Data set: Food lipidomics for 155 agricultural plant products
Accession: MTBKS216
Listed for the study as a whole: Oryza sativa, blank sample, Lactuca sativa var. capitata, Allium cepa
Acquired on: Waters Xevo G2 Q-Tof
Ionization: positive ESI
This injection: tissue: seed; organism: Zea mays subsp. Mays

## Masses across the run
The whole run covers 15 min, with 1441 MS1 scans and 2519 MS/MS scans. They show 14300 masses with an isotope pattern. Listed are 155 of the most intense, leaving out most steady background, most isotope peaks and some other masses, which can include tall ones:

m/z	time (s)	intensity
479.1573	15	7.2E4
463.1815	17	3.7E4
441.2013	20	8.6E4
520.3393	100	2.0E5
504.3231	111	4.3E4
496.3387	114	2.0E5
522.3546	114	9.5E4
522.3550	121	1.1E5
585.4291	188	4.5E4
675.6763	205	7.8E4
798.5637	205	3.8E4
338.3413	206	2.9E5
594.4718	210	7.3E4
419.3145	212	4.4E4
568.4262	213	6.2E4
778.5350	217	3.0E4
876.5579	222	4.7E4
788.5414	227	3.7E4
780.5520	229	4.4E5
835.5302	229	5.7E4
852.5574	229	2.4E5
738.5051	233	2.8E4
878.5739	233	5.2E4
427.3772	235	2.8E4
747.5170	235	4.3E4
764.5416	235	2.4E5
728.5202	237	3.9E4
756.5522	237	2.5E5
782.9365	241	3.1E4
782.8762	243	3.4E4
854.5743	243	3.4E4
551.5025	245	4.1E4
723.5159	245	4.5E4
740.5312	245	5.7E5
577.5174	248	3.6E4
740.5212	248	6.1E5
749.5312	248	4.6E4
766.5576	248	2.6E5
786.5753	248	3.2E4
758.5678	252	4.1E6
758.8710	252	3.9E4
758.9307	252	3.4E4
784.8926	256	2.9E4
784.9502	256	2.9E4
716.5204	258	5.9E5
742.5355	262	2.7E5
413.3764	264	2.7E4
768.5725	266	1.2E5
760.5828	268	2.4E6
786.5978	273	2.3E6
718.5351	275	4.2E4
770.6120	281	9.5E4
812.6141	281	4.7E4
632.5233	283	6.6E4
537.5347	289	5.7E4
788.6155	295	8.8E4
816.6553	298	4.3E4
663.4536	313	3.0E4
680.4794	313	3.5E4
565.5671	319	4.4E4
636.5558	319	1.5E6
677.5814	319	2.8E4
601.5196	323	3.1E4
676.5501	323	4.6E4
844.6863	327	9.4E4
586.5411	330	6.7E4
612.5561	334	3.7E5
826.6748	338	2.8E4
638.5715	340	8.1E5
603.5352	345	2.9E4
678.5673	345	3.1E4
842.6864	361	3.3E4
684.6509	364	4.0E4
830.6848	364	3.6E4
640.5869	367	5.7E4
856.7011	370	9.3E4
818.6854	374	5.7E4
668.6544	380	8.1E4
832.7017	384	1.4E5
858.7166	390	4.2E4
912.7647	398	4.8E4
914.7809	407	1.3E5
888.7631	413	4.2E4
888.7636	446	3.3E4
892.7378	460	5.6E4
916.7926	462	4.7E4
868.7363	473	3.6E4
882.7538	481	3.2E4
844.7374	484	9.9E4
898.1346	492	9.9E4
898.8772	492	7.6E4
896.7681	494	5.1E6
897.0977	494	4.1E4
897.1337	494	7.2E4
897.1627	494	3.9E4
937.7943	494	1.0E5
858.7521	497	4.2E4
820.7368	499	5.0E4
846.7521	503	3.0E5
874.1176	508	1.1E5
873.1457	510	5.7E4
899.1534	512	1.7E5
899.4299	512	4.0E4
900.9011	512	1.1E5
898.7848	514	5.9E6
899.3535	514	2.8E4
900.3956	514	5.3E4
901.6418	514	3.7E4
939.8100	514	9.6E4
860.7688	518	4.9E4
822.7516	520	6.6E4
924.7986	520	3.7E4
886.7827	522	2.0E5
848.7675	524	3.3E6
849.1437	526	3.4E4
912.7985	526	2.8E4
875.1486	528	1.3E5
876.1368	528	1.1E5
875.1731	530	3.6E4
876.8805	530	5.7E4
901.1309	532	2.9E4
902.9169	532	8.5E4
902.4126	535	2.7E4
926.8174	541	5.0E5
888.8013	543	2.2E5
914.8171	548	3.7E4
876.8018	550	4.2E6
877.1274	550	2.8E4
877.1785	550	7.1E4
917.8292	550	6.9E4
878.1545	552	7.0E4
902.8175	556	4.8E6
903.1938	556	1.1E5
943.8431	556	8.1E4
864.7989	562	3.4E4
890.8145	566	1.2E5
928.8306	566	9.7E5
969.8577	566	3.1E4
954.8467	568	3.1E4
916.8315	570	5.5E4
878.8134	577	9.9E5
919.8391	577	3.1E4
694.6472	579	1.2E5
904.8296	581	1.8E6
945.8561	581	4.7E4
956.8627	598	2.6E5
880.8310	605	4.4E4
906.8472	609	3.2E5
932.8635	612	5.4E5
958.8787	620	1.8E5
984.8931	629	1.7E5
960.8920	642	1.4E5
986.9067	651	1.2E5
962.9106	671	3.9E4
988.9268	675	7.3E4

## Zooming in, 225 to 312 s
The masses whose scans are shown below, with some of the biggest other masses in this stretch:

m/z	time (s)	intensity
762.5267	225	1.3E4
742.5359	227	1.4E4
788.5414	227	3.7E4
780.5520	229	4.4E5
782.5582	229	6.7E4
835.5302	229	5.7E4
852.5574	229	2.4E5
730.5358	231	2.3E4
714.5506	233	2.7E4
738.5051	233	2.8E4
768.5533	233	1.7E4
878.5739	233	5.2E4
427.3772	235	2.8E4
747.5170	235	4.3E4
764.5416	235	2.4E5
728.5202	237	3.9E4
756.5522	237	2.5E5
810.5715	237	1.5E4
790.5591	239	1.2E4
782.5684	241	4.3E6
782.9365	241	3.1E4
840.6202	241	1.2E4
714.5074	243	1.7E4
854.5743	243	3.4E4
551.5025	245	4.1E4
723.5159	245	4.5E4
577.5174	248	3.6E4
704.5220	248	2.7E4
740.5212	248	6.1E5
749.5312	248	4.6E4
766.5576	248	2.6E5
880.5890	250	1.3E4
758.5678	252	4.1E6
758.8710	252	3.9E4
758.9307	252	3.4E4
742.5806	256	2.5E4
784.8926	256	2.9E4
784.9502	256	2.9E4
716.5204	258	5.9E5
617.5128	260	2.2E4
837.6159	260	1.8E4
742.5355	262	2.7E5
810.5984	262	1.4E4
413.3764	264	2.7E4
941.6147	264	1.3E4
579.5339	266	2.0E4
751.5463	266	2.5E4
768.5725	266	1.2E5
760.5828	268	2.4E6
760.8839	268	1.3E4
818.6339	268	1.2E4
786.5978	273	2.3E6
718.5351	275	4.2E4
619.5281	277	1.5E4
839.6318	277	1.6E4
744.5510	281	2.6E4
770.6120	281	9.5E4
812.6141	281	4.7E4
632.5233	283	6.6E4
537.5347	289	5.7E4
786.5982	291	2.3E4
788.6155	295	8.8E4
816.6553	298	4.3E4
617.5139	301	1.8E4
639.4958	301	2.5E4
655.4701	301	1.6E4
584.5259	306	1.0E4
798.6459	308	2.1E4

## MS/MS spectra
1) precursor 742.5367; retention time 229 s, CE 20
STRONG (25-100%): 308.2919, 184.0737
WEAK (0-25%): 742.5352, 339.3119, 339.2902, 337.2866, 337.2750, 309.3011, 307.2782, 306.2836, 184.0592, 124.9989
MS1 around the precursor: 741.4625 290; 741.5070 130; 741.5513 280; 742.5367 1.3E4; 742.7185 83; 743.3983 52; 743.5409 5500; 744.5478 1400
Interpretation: Tentative composition C41H77NO8P+.

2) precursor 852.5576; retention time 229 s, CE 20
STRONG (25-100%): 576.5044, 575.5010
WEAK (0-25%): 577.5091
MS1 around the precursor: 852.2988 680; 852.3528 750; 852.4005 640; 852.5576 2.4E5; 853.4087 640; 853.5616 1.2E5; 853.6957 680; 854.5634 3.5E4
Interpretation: Level 3: PI 34:2 | C43H79O13P | [M+NH4]+.
Peak formulas, by exact mass: 575.5010 C37H67O4+

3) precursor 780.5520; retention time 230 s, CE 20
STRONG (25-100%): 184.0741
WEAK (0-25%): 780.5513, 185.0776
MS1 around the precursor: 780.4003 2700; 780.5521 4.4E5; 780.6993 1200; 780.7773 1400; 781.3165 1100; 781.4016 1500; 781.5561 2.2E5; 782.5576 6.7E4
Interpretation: Ion C44H79NO8P+, likely [M+H]+ of C44H78NO8P; structure open. (p = 0.90). Likely class: Glycerophospholipids. This scan alone may not settle the call.
Peak formulas, by exact mass: 184.0741 C5H15NO4P+; 780.5513 precursor

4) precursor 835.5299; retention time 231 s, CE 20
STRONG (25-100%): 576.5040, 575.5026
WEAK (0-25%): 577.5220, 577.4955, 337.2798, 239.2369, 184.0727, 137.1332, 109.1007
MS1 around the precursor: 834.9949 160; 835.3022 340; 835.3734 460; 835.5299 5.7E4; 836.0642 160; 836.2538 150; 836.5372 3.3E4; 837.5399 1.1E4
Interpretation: Elutes with scan 2, and the two masses fit one molecule, C43H79O13P, as [M+NH4]+ there and [M+H]+ here. A weak lead: PI 34:2, C43H79O13P, [M+H]+. (p = 0.63).
Peak formulas, by exact mass: 575.5026 C37H67O4+

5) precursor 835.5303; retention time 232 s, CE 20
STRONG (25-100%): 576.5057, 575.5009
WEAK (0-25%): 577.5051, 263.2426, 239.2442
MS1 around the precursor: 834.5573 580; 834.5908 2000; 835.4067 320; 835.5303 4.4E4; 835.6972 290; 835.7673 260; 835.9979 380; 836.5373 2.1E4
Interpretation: Comes out with scan 2, and together they fit one molecule, C43H79O13P, as [M+NH4]+ there and [M+H]+ here. A weak lead: PI 34:2, C43H79O13P, [M+H]+. (p = 0.63).
Peak formulas, by exact mass: 575.5009 C37H67O4+

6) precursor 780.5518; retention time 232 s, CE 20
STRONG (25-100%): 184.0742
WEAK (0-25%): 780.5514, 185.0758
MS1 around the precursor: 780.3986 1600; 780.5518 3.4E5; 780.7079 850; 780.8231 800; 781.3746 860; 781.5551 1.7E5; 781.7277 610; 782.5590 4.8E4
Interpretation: Ion C44H79NO8P+, likely [M+H]+ of C44H78NO8P; structure open. (p = 0.90). Likely class: Glycerophospholipids. This scan alone may not settle the call.
Peak formulas, by exact mass: 184.0742 C5H15NO4P+; 780.5514 precursor

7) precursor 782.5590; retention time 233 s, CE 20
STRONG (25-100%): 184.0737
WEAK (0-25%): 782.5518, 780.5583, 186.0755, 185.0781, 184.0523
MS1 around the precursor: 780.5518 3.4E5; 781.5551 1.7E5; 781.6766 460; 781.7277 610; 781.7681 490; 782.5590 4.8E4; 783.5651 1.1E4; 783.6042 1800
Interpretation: Probably PC 36:5, C44H78NO8P, as [M+H]+. The selected precursor is its M+2 isotope peak. (p = 0.88)

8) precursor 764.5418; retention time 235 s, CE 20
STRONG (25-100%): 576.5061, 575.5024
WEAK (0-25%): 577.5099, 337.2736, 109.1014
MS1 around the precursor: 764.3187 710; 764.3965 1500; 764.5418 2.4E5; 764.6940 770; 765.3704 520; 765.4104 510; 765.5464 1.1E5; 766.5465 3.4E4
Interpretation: Level 3: PG 34:2 | C40H75O10P | [M+NH4]+. Only the total of carbons and double bonds is known.
Peak formulas, by exact mass: 575.5024 C37H67O4+

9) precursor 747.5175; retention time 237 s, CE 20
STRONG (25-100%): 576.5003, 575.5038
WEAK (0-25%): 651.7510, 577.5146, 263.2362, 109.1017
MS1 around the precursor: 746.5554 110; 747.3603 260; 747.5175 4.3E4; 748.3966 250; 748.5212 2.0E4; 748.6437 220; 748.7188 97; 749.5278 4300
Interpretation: Elutes with scan 8, and together they fit one molecule, C40H75O10P, as [M+NH4]+ there and [M+H]+ here. The ion is then C40H76O10P+.
Peak formulas, by exact mass: 575.5038 C37H67O4+

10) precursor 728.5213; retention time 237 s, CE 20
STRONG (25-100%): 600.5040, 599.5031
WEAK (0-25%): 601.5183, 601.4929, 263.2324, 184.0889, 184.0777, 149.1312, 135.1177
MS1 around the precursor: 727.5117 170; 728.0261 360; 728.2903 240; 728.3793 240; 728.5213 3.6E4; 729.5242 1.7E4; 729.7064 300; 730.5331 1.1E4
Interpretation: [M+NH4]+ of C40H71O8P; a weak lead is CCCCCC=CCC=CCCCCCCCC(=O)OCC(COP(=O)(O)OC)OC(=O)CCCCCCCC=CCC=CCCCCC or something close to it. (p = 0.66).
Peak formulas, by exact mass: 599.5031 C39H67O4+; 601.5183 C39H69O4+

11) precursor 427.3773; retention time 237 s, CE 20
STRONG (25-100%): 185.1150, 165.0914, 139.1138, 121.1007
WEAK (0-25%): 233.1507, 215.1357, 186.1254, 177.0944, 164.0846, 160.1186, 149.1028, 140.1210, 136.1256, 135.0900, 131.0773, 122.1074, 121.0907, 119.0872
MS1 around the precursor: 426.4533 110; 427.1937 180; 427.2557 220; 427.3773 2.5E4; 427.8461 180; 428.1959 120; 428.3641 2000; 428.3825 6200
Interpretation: Ion C26H51O4+, likely [M+H]+ of C26H50O4; structure open. Much of the strong signal is not assigned to this ion.

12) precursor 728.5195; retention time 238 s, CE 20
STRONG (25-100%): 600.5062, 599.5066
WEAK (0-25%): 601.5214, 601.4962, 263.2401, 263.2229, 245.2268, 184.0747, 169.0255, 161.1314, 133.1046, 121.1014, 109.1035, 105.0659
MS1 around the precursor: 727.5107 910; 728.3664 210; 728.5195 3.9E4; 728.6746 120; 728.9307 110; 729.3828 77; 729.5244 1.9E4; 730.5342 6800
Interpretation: [M+NH4]+ of C40H71O8P; a weak lead is CCCCCC=CCC=CCCCCCCCC(=O)OCC(COP(=O)(O)OC)OC(=O)CCCCCCCC=CCC=CCCCCC or something close to it. (p = 0.64).
Peak formulas, by exact mass: 161.1314 C12H17+; 184.0747 C12H10NO+; 599.5066 C39H67O4+; 601.4962 C35H70O5P+; 601.5214 C39H69O4+

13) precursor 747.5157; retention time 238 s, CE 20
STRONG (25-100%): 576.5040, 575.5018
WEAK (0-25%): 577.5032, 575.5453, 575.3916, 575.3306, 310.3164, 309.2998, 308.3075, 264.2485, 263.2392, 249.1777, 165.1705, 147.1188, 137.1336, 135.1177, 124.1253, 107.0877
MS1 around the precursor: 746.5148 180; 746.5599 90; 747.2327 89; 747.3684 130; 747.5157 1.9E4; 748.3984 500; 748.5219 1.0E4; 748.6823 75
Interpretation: Appears at about the same time as scan 8, and the two masses fit one molecule, C40H75O10P, as [M+NH4]+ there and [M+H]+ here. The ion is then C40H76O10P+.
Peak formulas, by exact mass: 575.3306 C29H52O9P+; 575.5018 C37H67O4+; 577.5032 C33H69O7+

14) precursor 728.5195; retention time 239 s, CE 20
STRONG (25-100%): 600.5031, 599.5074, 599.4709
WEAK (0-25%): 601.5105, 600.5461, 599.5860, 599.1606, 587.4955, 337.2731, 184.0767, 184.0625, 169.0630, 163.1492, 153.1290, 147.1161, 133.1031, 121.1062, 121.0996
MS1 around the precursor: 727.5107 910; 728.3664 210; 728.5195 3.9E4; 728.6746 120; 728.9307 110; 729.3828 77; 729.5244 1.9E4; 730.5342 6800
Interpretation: [M+NH4]+ of C40H71O8P; a weak lead is CCCCCC=CCC=CCCCCCCCC(=O)OCC(COP(=O)(O)OC)OC(=O)CCCCCCCC=CCC=CCCCCC or something close to it. (p = 0.63).
Peak formulas, by exact mass: 184.0767 C12H10NO+; 337.2731 C21H37O3+; 599.4709 C38H63O5+; 599.5074 C39H67O4+

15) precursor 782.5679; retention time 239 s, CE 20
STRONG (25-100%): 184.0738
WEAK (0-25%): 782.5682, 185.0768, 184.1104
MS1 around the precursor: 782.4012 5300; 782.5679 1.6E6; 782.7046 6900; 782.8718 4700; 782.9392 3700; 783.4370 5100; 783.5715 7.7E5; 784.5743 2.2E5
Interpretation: Ion C44H81NO8P+, likely [M+H]+ of C44H80NO8P; structure open. (p = 0.82). Likely class: Glycerophospholipids.
Peak formulas, by exact mass: 184.0738 C5H15NO4P+; 782.5682 precursor

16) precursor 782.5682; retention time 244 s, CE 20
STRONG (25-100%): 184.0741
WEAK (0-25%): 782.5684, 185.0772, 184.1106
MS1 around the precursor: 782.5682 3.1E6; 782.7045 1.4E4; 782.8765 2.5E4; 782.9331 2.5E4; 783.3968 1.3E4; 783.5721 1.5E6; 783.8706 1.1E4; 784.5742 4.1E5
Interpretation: Ion C44H81NO8P+, likely [M+H]+ of C44H80NO8P; structure open. (p = 0.82).
Peak formulas, by exact mass: 184.0741 C5H15NO4P+; 782.5684 precursor

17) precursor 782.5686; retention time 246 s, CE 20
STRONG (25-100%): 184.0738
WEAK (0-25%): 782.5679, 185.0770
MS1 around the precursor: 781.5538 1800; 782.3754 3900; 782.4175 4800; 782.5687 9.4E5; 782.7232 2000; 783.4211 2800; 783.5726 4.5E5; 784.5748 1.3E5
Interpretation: Ion C44H81NO8P+, likely [M+H]+ of C44H80NO8P; structure open. (p = 0.82).
Peak formulas, by exact mass: 184.0738 C5H15NO4P+; 782.5679 precursor

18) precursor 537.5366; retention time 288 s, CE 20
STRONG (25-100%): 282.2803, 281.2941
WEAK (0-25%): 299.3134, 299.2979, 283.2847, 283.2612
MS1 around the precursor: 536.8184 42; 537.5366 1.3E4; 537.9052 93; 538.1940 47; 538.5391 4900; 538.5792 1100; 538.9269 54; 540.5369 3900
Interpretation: [M+H]+ of C34H68N2O2; a weak lead is N-[2-(hexadecanoylamino)ethyl]hexadecanamide, CCCCCCCCCCCCCCCC(=O)NCCNC(=O)CCCCCCCCCCCCCCC or something close to it. (p = 0.66). Likely class: Fatty Acyls.
Peak formulas, by exact mass: 281.2941 C18H37N2+; 282.2803 C18H36NO+

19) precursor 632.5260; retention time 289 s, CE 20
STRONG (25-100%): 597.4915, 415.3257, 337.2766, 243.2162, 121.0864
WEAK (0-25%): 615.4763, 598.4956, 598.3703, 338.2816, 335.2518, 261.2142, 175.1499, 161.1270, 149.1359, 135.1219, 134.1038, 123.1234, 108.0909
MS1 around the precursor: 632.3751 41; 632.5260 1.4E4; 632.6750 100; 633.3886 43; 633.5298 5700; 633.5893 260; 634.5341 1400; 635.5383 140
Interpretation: Tentative composition C39H70NO5+.

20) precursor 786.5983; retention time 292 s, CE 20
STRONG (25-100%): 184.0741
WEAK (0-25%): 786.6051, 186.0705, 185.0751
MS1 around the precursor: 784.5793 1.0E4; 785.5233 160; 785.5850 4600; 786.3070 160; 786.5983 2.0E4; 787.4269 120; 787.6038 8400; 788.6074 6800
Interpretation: Tentative composition C44H85NO8P+. (p = 0.86). Likely class: Glycerophospholipids.
Peak formulas, by exact mass: 184.0741 C5H15NO4P+; 786.6051 precursor

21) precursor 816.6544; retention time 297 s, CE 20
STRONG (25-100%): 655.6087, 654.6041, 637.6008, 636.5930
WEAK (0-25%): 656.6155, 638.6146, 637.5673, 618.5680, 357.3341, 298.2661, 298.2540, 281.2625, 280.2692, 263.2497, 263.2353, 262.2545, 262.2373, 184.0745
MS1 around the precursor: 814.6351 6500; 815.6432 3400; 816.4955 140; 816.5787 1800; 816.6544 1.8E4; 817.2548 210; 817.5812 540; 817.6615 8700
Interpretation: A weak lead: HexCer 40:1;O4, C46H89NO10, [M+H]+. (p = 0.63).
Peak formulas, by exact mass: 262.2373 C14H32NO3+; 262.2545 C18H32N+; 263.2353 C18H31O+; 298.2540 C21H32N+; 298.2661 C22H34+•; 357.3341 C22H45O3+; 618.5680 C36H76NO6+; 636.5930 C40H78NO4+; 654.6041 C40H80NO5+; 656.6155 C40H82NO5+

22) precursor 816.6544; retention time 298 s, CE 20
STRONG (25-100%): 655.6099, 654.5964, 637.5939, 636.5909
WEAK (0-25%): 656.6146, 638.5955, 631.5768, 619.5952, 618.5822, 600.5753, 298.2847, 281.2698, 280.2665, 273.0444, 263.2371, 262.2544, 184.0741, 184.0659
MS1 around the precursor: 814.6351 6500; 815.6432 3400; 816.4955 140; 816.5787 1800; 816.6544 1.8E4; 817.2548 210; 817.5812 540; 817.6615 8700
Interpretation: A weak lead: HexCer 40:1;O4, C46H89NO10, [M+H]+. (p = 0.65).
Peak formulas, by exact mass: 262.2544 C18H32N+; 263.2371 C18H31O+; 618.5822 C40H76NO3+; 636.5909 C40H78NO4+; 654.5964 C44H78O3+•

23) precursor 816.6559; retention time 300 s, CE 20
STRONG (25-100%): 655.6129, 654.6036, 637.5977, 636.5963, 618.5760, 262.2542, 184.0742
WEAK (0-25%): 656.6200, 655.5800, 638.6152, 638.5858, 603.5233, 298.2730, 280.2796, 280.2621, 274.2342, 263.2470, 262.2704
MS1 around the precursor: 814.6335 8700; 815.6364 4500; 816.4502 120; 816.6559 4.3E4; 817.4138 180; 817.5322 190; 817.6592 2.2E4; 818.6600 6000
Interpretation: A weak lead: HexCer 40:1;O4, C46H89NO10, [M+H]+. (p = 0.64).
Peak formulas, by exact mass: 262.2542 C18H32N+; 280.2621 C18H34NO+; 298.2730 C18H36NO2+; 603.5233 C35H71O7+; 618.5760 C44H74O+•; 636.5963 C40H78NO4+; 638.5858 C43H76NO2+; 654.6036 C40H80NO5+; 656.6200 C40H82NO5+

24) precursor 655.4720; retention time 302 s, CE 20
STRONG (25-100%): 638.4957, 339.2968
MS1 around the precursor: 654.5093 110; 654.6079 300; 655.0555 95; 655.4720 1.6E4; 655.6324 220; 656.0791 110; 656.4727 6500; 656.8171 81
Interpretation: Tentative composition C39H68KO5+. Another ion of the same compound would help confirm this.

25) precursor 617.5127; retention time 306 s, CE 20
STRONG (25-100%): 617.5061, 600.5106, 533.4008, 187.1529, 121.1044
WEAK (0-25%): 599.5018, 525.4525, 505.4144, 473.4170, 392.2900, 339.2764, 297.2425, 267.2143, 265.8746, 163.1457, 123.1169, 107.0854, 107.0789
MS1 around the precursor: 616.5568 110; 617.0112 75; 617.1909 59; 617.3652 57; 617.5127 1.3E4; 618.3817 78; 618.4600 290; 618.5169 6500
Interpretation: Elutes with scan 24, and together they fit one molecule, C39H68O5, as [M+K]+ there and [M+H]+ here. From this scan alone: Neutral losses: H2O to 599.5018. Small ions: 123.1169 C9H15+, 107.0854 C8H11+.

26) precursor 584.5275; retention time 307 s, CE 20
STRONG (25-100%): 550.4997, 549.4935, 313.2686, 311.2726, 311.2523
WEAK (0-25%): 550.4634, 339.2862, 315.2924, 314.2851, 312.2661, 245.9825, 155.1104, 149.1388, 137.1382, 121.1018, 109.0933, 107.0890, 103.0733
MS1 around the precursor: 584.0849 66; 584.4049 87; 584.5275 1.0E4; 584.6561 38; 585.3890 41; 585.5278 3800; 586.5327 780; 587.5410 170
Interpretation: Composition C35H70NO5+; not identified further. This scan alone may not settle the call. Much of the strong signal is not assigned to this ion.

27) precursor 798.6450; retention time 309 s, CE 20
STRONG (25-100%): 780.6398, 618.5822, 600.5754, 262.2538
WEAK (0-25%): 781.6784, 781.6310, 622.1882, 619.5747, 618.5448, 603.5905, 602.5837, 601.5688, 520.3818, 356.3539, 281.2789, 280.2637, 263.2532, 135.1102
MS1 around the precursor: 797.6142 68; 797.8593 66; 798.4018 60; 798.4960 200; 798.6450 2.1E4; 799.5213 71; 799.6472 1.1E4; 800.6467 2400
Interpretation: A weak lead: HexCer 40:2;O3, C46H87NO9, [M+H]+. (p = 0.59).
Peak formulas, by exact mass: 262.2538 C18H32N+; 280.2637 C18H34NO+; 356.3539 C22H46NO2+; 520.3818 C27H54NO8+; 600.5754 C40H74NO2+; 601.5688 C44H73+; 602.5837 C40H76NO2+; 618.5448 C39H72NO4+; 618.5822 C40H76NO3+; 780.6398 C46H86NO8+ (loss of H2O)

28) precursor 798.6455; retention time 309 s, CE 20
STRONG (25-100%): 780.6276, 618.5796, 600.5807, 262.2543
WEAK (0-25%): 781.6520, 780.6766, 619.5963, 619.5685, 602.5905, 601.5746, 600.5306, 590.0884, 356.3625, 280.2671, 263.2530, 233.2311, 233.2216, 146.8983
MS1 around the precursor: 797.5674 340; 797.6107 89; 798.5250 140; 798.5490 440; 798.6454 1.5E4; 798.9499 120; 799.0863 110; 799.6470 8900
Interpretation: A weak lead: HexCer 40:2;O3, C46H87NO9, [M+H]+. This scan alone may not settle the call. (p = 0.64).
Peak formulas, by exact mass: 262.2543 C18H32N+; 600.5807 C41H76O2+•; 602.5905 C40H76NO2+; 618.5796 C40H76NO3+

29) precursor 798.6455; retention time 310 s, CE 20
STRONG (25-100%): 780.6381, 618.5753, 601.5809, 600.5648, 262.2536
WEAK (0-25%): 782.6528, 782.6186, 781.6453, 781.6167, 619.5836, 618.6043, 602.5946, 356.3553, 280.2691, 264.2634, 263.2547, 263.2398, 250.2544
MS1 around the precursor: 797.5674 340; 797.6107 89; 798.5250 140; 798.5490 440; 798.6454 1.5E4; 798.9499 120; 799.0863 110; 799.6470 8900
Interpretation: A weak lead: HexCer 40:2;O3, C46H87NO9, [M+H]+. (p = 0.57).
Peak formulas, by exact mass: 250.2544 C17H32N+; 262.2536 C18H32N+; 601.5809 C40H75NO2+•; 618.5753 C44H74O+•; 619.5836 C44H75O+; 780.6381 C46H86NO8+ (loss of H2O); 781.6167 C46H85O9+ (loss of NH3); 781.6453 C46H87NO8+•; 782.6186 C45H84NO9+ (loss of CH4)

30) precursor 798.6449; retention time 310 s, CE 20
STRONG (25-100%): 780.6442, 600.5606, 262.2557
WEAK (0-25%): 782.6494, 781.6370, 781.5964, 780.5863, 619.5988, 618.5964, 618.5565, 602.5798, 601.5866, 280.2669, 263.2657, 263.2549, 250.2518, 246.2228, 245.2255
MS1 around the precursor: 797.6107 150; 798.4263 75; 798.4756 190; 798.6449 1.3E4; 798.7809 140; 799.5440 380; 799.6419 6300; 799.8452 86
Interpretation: Composition C46H88NO9+; not identified further.

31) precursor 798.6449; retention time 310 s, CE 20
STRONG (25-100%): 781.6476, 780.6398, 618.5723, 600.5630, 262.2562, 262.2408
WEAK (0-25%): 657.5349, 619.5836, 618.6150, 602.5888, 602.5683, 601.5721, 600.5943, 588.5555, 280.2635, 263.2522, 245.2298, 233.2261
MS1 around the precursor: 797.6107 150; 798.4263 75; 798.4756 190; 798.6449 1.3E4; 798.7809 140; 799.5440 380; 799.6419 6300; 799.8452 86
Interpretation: Composition C46H88NO9+; not identified further. (p = 0.99). Likely class: Sphingolipids.
Peak formulas, by exact mass: 233.2261 C17H29+; 280.2635 C18H34NO+; 588.5555 C35H74NO5+; 600.5630 C44H72+•; 600.5943 C37H78NO4+; 601.5721 C44H73+; 602.5888 C40H76NO2+; 618.5723 C44H74O+•; 618.6150 C41H80NO2+; 619.5836 C44H75O+; 780.6398 C46H86NO8+ (loss of H2O); 781.6476 C46H87NO8+•

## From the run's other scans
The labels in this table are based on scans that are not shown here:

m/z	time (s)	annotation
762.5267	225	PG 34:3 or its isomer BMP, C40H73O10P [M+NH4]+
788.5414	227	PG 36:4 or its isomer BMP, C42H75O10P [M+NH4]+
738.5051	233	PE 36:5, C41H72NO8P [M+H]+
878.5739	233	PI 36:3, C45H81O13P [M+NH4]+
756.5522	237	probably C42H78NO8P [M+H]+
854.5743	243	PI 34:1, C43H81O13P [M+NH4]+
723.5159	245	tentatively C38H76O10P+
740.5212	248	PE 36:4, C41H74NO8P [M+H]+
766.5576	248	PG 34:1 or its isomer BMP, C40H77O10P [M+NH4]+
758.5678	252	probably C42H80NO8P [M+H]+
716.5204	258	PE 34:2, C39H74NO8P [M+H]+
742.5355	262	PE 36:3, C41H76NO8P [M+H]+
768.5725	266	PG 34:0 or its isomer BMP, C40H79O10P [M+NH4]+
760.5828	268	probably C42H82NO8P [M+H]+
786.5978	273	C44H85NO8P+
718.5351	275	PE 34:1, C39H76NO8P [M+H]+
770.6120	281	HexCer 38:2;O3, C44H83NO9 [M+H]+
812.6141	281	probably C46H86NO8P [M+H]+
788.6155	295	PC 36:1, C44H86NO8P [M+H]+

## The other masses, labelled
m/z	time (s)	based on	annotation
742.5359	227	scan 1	tentatively C41H77NO8P+
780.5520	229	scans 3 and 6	probably C44H78NO8P [M+H]+
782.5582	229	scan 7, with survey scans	probably an isotope peak of 780.5520
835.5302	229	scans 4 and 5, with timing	probably [M+H]+ of the molecule that gives 852.5574 (PI 34:2)
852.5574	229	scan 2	PI 34:2, C43H79O13P [M+NH4]+
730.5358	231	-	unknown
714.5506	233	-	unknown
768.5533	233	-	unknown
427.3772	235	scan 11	probably C26H50O4 [M+H]+ (the spectrum may be mixed)
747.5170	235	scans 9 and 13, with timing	probably [M+H]+ of the molecule that gives 764.5416 (PG 34:2 or its isomer BMP)
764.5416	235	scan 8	PG 34:2 or its isomer BMP, C40H75O10P [M+NH4]+
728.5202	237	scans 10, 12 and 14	tentatively CCCCCC=CCC=CCCCCCCCC(=O)OCC(COP(=O)(O)OC)OC(=O)CCCCCCCC=CCC=CCCCCC or an isomer, C40H71O8P [M+NH4]+
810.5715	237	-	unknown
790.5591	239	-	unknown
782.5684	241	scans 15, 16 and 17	probably C44H80NO8P [M+H]+
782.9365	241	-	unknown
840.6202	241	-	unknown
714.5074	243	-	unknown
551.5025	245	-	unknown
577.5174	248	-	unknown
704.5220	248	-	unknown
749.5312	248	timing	probably [M+H]+ of the molecule that gives 766.5576 (PG 34:1 or its isomer BMP)
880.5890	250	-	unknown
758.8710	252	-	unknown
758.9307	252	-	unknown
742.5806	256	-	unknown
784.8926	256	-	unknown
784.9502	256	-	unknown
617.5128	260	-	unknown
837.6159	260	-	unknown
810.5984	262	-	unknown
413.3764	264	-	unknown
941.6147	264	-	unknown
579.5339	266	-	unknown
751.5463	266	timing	probably [M+H]+ of the molecule that gives 768.5725 (PG 34:0 or its isomer BMP)
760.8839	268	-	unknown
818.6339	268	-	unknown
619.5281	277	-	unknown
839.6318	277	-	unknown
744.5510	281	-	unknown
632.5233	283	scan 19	tentatively C39H70NO5+
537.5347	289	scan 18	tentatively N-[2-(hexadecanoylamino)ethyl]hexadecanamide or an isomer, C34H68N2O2 [M+H]+, usually a lab contaminant
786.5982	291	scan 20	tentatively C44H85NO8P+
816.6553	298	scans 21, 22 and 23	tentatively HexCer 40:1;O4, C46H89NO10 [M+H]+
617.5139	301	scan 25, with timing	probably [M+H]+ of the molecule that gives 655.4701 (tentatively C39H68O5)
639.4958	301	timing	probably [M+Na]+ of the molecule that gives 655.4701 (tentatively C39H68O5)
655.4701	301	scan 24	tentatively C39H68KO5+, which with 617.5139 and 639.4958 fits [M+K]+ of C39H68O5
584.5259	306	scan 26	probably C35H70NO5+ (the spectrum may be mixed)
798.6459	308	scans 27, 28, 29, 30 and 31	tentatively HexCer 40:2;O3, C46H87NO9 [M+H]+

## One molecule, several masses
- At 229 s, 2 masses probably come from one molecule, PI 34:2 (C43H79O13P): 852.5574 [M+NH4]+ and 835.5302 [M+H]+.
- At 235 s, 2 masses probably come from one molecule, PG 34:2 or its isomer BMP (C40H75O10P): 764.5416 [M+NH4]+ and 747.5170 [M+H]+.
- At 248 s, 2 masses probably come from one molecule, PG 34:1 or its isomer BMP (C40H77O10P): 766.5576 [M+NH4]+ and 749.5312 [M+H]+.
- At 266 s, 2 masses probably come from one molecule, PG 34:0 or its isomer BMP (C40H79O10P): 768.5725 [M+NH4]+ and 751.5463 [M+H]+.
- At 301 s, 3 masses probably come from one molecule, C39H68O5: 655.4701 [M+K]+, 617.5139 [M+H]+ and 639.4958 [M+Na]+.